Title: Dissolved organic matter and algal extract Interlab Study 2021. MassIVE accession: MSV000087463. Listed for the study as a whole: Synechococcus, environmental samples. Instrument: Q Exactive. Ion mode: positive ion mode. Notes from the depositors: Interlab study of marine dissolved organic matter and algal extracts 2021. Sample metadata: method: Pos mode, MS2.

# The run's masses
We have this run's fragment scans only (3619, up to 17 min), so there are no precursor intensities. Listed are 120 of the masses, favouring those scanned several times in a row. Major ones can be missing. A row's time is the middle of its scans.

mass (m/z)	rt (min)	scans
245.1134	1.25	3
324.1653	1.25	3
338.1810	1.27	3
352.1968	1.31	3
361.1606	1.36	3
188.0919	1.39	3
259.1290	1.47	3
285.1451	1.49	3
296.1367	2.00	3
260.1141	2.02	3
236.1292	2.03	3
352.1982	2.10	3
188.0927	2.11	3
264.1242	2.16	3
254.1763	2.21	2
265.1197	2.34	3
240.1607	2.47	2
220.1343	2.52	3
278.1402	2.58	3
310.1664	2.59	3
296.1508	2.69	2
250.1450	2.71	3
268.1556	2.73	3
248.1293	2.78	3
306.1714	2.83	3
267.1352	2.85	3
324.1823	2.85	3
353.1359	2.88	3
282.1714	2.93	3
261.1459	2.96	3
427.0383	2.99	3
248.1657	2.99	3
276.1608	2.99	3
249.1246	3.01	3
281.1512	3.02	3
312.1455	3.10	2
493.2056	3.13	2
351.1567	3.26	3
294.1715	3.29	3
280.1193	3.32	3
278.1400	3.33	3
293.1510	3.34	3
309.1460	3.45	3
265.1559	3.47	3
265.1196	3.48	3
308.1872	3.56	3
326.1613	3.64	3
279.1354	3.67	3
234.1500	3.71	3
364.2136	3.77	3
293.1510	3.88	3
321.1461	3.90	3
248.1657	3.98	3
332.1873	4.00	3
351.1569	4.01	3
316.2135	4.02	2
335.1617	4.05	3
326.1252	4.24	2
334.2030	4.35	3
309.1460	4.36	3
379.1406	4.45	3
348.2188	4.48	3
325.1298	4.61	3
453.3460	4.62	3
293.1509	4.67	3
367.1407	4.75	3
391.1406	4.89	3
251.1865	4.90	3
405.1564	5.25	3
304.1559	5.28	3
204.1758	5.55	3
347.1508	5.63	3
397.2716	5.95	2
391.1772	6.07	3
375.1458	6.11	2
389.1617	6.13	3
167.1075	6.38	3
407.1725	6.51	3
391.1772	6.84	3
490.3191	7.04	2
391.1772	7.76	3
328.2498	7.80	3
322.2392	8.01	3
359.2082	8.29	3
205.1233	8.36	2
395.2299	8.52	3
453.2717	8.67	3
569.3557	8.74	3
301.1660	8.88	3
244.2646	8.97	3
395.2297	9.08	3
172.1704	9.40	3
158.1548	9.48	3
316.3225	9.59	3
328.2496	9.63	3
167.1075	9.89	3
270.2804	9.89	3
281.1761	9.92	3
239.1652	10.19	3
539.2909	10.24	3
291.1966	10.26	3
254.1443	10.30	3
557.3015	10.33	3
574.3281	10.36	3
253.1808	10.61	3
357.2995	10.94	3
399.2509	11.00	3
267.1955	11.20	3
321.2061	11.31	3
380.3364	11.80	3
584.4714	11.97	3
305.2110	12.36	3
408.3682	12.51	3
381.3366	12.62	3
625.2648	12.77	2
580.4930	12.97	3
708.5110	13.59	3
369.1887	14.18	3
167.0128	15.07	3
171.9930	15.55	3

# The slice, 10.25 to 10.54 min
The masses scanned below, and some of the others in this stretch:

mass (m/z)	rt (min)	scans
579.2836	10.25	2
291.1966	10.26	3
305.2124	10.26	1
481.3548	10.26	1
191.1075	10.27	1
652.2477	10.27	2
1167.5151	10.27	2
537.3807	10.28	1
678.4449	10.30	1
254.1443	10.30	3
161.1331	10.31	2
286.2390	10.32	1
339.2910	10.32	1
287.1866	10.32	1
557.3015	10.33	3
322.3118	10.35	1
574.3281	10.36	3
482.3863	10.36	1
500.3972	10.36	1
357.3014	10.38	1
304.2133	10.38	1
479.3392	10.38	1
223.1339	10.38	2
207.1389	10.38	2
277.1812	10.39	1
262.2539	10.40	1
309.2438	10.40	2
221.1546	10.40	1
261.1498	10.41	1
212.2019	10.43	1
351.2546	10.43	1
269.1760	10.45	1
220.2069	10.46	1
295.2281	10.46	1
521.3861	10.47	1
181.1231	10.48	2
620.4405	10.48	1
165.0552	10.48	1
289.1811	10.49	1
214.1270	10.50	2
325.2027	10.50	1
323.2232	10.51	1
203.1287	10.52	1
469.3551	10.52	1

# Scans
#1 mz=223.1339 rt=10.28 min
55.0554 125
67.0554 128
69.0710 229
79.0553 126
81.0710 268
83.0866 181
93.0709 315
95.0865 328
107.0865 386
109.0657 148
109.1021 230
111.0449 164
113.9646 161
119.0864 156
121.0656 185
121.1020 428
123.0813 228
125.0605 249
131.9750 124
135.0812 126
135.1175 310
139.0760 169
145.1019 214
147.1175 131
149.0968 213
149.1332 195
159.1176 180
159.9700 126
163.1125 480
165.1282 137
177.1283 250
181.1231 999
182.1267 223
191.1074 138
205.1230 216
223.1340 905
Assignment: Composition C13H19O3+; not identified further. (p = 1.00)

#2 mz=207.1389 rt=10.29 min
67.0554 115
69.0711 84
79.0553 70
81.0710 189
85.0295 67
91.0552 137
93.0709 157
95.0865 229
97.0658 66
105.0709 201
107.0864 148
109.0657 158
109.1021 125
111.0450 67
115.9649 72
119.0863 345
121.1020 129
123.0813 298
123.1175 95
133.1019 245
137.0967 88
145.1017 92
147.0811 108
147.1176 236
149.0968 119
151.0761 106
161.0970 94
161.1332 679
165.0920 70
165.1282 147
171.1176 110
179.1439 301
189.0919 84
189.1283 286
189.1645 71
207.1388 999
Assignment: Composition C13H19O2+; not identified further. (p = 1.00)

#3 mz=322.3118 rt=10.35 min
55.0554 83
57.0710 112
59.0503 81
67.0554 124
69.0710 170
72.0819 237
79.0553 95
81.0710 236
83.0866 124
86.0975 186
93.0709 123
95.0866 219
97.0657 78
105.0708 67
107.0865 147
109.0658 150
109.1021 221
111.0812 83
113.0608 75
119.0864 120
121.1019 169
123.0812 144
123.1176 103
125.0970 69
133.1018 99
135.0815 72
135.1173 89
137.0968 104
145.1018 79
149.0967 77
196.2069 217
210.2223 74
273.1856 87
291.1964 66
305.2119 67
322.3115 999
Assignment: Formula C21H39NO ([M+H]+), rings plus double bonds: 3. No structure assigned.

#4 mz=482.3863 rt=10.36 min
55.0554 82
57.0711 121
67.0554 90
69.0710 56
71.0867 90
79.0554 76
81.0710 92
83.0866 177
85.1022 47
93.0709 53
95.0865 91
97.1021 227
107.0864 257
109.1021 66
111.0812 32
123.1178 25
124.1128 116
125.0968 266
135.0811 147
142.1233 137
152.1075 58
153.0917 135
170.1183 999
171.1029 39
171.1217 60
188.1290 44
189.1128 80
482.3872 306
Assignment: Composition C28H52NO5+; not identified further. Another ion of the same compound would help confirm this. (p = 0.98)

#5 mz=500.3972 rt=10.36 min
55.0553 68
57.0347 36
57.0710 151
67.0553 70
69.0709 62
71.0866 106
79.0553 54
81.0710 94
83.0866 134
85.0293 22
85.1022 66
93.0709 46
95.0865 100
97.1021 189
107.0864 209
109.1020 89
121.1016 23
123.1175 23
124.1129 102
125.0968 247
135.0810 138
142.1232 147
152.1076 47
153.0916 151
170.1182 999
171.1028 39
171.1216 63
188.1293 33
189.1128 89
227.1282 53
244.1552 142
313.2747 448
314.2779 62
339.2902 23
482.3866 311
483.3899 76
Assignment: C28H54NO6+; most likely C28H53NO6 as [M+H]+. No structure assigned. (p = 0.99) Likely class: Glycerolipids.

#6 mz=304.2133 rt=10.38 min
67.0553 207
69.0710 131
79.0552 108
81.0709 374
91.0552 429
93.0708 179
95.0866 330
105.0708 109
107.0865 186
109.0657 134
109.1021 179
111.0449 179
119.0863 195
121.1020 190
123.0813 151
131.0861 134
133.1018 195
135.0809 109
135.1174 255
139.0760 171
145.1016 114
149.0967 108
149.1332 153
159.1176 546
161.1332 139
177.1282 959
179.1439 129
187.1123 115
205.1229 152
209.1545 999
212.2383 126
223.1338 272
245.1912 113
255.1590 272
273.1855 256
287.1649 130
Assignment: C15H30NO5+; most likely C15H26O5 as [M+NH4]+. No structure assigned. (p = 0.94)

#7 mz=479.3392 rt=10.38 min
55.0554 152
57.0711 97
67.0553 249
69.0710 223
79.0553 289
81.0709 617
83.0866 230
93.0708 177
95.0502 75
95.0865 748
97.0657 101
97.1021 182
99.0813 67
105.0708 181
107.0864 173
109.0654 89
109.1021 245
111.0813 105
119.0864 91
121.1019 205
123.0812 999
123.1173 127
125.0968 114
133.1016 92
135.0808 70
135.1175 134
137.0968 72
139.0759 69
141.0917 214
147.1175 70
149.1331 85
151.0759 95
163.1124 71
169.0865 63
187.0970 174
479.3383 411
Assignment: Composition C28H47O6+; not identified further. (p = 0.99)

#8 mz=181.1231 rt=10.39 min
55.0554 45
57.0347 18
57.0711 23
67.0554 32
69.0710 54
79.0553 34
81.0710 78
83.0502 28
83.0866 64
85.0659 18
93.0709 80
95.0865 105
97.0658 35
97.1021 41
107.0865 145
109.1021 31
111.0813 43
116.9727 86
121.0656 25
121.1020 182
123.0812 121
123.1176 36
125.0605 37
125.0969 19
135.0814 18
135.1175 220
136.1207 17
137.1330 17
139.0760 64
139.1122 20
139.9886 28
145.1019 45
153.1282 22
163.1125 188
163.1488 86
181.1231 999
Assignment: Tentative: Dihydroactinidiolide (C11H16O2, [M+H]+), CC1(C)CCCC2(C)OC(=O)C=C12, or a close isomer.

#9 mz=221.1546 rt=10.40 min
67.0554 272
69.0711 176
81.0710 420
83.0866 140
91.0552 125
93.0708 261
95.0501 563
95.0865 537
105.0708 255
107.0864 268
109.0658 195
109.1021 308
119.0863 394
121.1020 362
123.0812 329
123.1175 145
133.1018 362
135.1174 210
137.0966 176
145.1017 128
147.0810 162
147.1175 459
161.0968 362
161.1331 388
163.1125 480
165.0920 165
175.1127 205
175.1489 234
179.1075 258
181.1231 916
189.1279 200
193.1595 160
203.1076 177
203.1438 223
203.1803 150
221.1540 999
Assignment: Composition C14H21O2+; not identified further. (p = 1.00)

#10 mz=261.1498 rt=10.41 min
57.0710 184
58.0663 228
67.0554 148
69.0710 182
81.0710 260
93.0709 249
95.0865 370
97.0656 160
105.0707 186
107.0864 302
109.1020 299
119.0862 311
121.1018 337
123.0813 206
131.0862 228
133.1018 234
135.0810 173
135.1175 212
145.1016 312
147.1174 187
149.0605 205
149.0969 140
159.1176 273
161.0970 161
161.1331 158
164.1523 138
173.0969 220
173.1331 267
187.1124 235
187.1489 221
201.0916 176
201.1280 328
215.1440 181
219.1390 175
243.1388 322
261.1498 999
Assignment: Composition C16H21O3+; not identified further. (p = 0.99)

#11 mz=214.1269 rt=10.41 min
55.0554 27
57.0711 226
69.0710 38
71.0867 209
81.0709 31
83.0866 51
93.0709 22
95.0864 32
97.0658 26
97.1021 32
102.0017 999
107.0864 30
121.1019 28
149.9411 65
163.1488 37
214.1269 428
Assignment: [M+H]+ of C11H19NOS: Octhilinone, CCCCCCCCn1sccc1=O. (p = 0.93).
Structure candidates for C11H19NOS [M+H]+, most likely first:
Octhilinone, CCCCCCCCn1sccc1=O, p=93%
not listed, p=7%

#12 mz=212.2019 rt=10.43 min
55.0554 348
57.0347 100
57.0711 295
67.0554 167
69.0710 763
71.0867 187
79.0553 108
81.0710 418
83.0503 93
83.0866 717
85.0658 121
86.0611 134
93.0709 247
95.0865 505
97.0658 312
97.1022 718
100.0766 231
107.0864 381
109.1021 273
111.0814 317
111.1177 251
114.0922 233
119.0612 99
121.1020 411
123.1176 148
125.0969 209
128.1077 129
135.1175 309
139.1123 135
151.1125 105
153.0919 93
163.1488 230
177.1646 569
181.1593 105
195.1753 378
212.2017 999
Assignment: Composition C13H26NO+; not identified further. (p = 1.00)

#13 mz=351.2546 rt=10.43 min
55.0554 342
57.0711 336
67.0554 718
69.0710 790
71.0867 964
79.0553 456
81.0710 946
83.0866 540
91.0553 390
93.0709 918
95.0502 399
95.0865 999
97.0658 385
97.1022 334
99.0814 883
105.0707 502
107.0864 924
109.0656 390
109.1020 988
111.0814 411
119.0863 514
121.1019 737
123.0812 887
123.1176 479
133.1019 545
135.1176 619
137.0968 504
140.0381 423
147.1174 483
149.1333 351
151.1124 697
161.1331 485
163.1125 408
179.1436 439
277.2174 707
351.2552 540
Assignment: Composition C21H35O4+; not identified further. (p = 1.00)

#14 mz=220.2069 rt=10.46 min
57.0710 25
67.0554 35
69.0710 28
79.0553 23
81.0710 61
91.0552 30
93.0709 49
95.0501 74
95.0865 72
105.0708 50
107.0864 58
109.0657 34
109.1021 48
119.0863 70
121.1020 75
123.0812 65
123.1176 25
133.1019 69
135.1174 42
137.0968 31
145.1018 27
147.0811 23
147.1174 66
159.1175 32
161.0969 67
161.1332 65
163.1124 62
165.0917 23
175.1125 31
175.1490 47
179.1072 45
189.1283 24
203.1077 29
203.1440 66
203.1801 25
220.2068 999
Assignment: Composition C15H26N+; not identified further. (p = 0.98)

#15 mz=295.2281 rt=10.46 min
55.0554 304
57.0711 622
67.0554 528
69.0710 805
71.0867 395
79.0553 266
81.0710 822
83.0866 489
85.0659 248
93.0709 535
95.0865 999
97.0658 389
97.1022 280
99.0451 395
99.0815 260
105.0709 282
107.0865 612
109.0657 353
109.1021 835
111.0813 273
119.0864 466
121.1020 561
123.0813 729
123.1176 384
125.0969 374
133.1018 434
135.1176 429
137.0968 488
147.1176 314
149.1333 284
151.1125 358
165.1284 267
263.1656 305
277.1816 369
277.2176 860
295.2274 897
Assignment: Composition C18H31O3+; not identified further. (p = 1.00)

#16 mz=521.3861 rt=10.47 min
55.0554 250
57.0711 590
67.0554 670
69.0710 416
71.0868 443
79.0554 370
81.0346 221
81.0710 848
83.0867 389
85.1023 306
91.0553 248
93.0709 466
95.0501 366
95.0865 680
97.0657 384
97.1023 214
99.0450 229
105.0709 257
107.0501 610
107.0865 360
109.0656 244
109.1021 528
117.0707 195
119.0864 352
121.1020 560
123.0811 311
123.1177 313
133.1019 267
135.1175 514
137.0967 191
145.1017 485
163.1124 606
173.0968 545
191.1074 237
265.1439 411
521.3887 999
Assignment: Composition C31H53O6+; not identified further. (p = 0.99)

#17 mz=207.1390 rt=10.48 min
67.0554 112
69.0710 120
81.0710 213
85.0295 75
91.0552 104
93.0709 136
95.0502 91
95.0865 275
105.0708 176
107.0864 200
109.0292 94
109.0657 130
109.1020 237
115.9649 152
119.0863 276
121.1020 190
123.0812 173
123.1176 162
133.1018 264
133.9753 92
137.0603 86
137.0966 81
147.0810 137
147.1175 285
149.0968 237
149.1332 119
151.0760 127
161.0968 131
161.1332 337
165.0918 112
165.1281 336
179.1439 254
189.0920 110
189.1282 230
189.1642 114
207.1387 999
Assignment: Composition C13H19O2+; not identified further. (p = 1.00)

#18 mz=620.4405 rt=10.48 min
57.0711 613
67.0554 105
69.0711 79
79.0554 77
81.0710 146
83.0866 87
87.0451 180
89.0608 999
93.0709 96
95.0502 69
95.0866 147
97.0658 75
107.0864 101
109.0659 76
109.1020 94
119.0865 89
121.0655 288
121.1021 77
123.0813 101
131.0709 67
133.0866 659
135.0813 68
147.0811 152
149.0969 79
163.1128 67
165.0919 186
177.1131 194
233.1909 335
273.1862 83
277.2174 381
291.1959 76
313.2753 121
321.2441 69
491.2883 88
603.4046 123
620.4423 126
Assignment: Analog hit: Nonoxynol-9 | CCCCCCCCCc1ccc(OCCOCCOCCOCCOCCOCCOCCOCCOCCO)cc1 | [M+NH4]+ | delta -14.0157 | -CH2. That gives C32H58O10 ([M+NH4]+). The formula is firmer than the structure.

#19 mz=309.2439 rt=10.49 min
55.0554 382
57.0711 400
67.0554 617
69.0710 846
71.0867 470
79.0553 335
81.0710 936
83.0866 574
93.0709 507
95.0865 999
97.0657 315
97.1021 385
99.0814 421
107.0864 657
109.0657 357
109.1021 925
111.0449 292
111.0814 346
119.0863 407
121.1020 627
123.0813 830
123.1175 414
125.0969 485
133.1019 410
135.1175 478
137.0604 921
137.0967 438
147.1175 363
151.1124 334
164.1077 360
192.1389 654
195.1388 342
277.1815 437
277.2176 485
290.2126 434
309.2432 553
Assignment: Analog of Chaulmoogric Acid (O=C(O)CCCCCCCCCCCCC1C=CCC1); mass difference +27.9949, +CO. That gives C19H32O3 ([M+H]+). The formula is firmer than the structure.

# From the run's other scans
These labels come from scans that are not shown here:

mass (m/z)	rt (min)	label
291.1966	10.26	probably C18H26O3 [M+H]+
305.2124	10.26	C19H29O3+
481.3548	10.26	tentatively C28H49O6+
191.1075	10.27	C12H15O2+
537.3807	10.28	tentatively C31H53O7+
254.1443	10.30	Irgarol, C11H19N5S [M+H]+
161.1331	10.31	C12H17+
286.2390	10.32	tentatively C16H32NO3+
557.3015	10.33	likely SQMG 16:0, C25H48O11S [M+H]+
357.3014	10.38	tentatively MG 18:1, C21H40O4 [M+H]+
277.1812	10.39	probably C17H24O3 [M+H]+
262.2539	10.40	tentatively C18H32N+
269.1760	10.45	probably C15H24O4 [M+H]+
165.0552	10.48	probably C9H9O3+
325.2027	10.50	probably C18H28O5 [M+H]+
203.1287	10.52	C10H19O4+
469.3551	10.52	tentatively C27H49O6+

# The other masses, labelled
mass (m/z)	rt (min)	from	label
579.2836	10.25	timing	probably [M+Na]+ of the molecule that gives 557.3015 (likely SQMG 16:0)
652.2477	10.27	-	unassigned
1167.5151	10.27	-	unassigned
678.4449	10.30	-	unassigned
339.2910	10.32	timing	probably [M+H-H2O]+ of the molecule that gives 357.3014 (tentatively MG 18:1)
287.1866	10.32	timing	probably [M+H]+ of the molecule that gives 304.2133 (C15H26O5)
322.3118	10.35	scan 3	probably C21H39NO [M+H]+
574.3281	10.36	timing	probably [M+NH4]+ of the molecule that gives 557.3015 (likely SQMG 16:0)
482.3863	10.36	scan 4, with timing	probably [M+H-H2O]+ of the molecule that gives 500.3972 (C28H53NO6)
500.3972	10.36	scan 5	probably C28H53NO6 [M+H]+
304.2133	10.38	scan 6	probably C15H26O5 [M+NH4]+
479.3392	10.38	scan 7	C28H47O6+
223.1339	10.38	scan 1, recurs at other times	C13H19O3+ (perhaps background, or a peak's tail)
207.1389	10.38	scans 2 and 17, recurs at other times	C13H19O2+ (perhaps background, or a peak's tail)
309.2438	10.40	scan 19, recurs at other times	probably C19H32O3 [M+H]+ (perhaps background, or a peak's tail)
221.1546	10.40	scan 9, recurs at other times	C14H21O2+ (perhaps background, or a peak's tail)
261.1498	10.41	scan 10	C16H21O3+
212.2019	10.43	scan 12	C13H26NO+
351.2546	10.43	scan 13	C21H35O4+
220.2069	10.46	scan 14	C15H26N+
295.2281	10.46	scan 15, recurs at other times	C18H31O3+ (perhaps background, or a peak's tail)
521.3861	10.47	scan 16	C31H53O6+
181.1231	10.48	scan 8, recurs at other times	tentatively Dihydroactinidiolide or an isomer, C11H16O2 [M+H]+ (perhaps background, or a peak's tail)
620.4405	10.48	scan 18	probably C32H58O10 [M+NH4]+, in a PEG-type series, so probably a contaminant
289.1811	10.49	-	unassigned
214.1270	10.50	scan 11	Octhilinone, C11H19NOS [M+H]+, usually a lab contaminant
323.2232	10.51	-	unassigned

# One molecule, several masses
- At 10.33 min, 3 masses probably come from one molecule, likely SQMG 16:0 (C25H48O11S): 557.3015 [M+H]+, 579.2836 [M+Na]+ and 574.3281 [M+NH4]+.
- At 10.36 min, 2 masses probably come from one molecule, C28H53NO6: 500.3972 [M+H]+ and 482.3863 [M+H-H2O]+.
- At 10.38 min, 2 masses probably come from one molecule, tentatively MG 18:1 (C21H40O4): 357.3014 [M+H]+ and 339.2910 [M+H-H2O]+.
- At 10.38 min, 2 masses probably come from one molecule, C15H26O5: 304.2133 [M+NH4]+ and 287.1866 [M+H]+.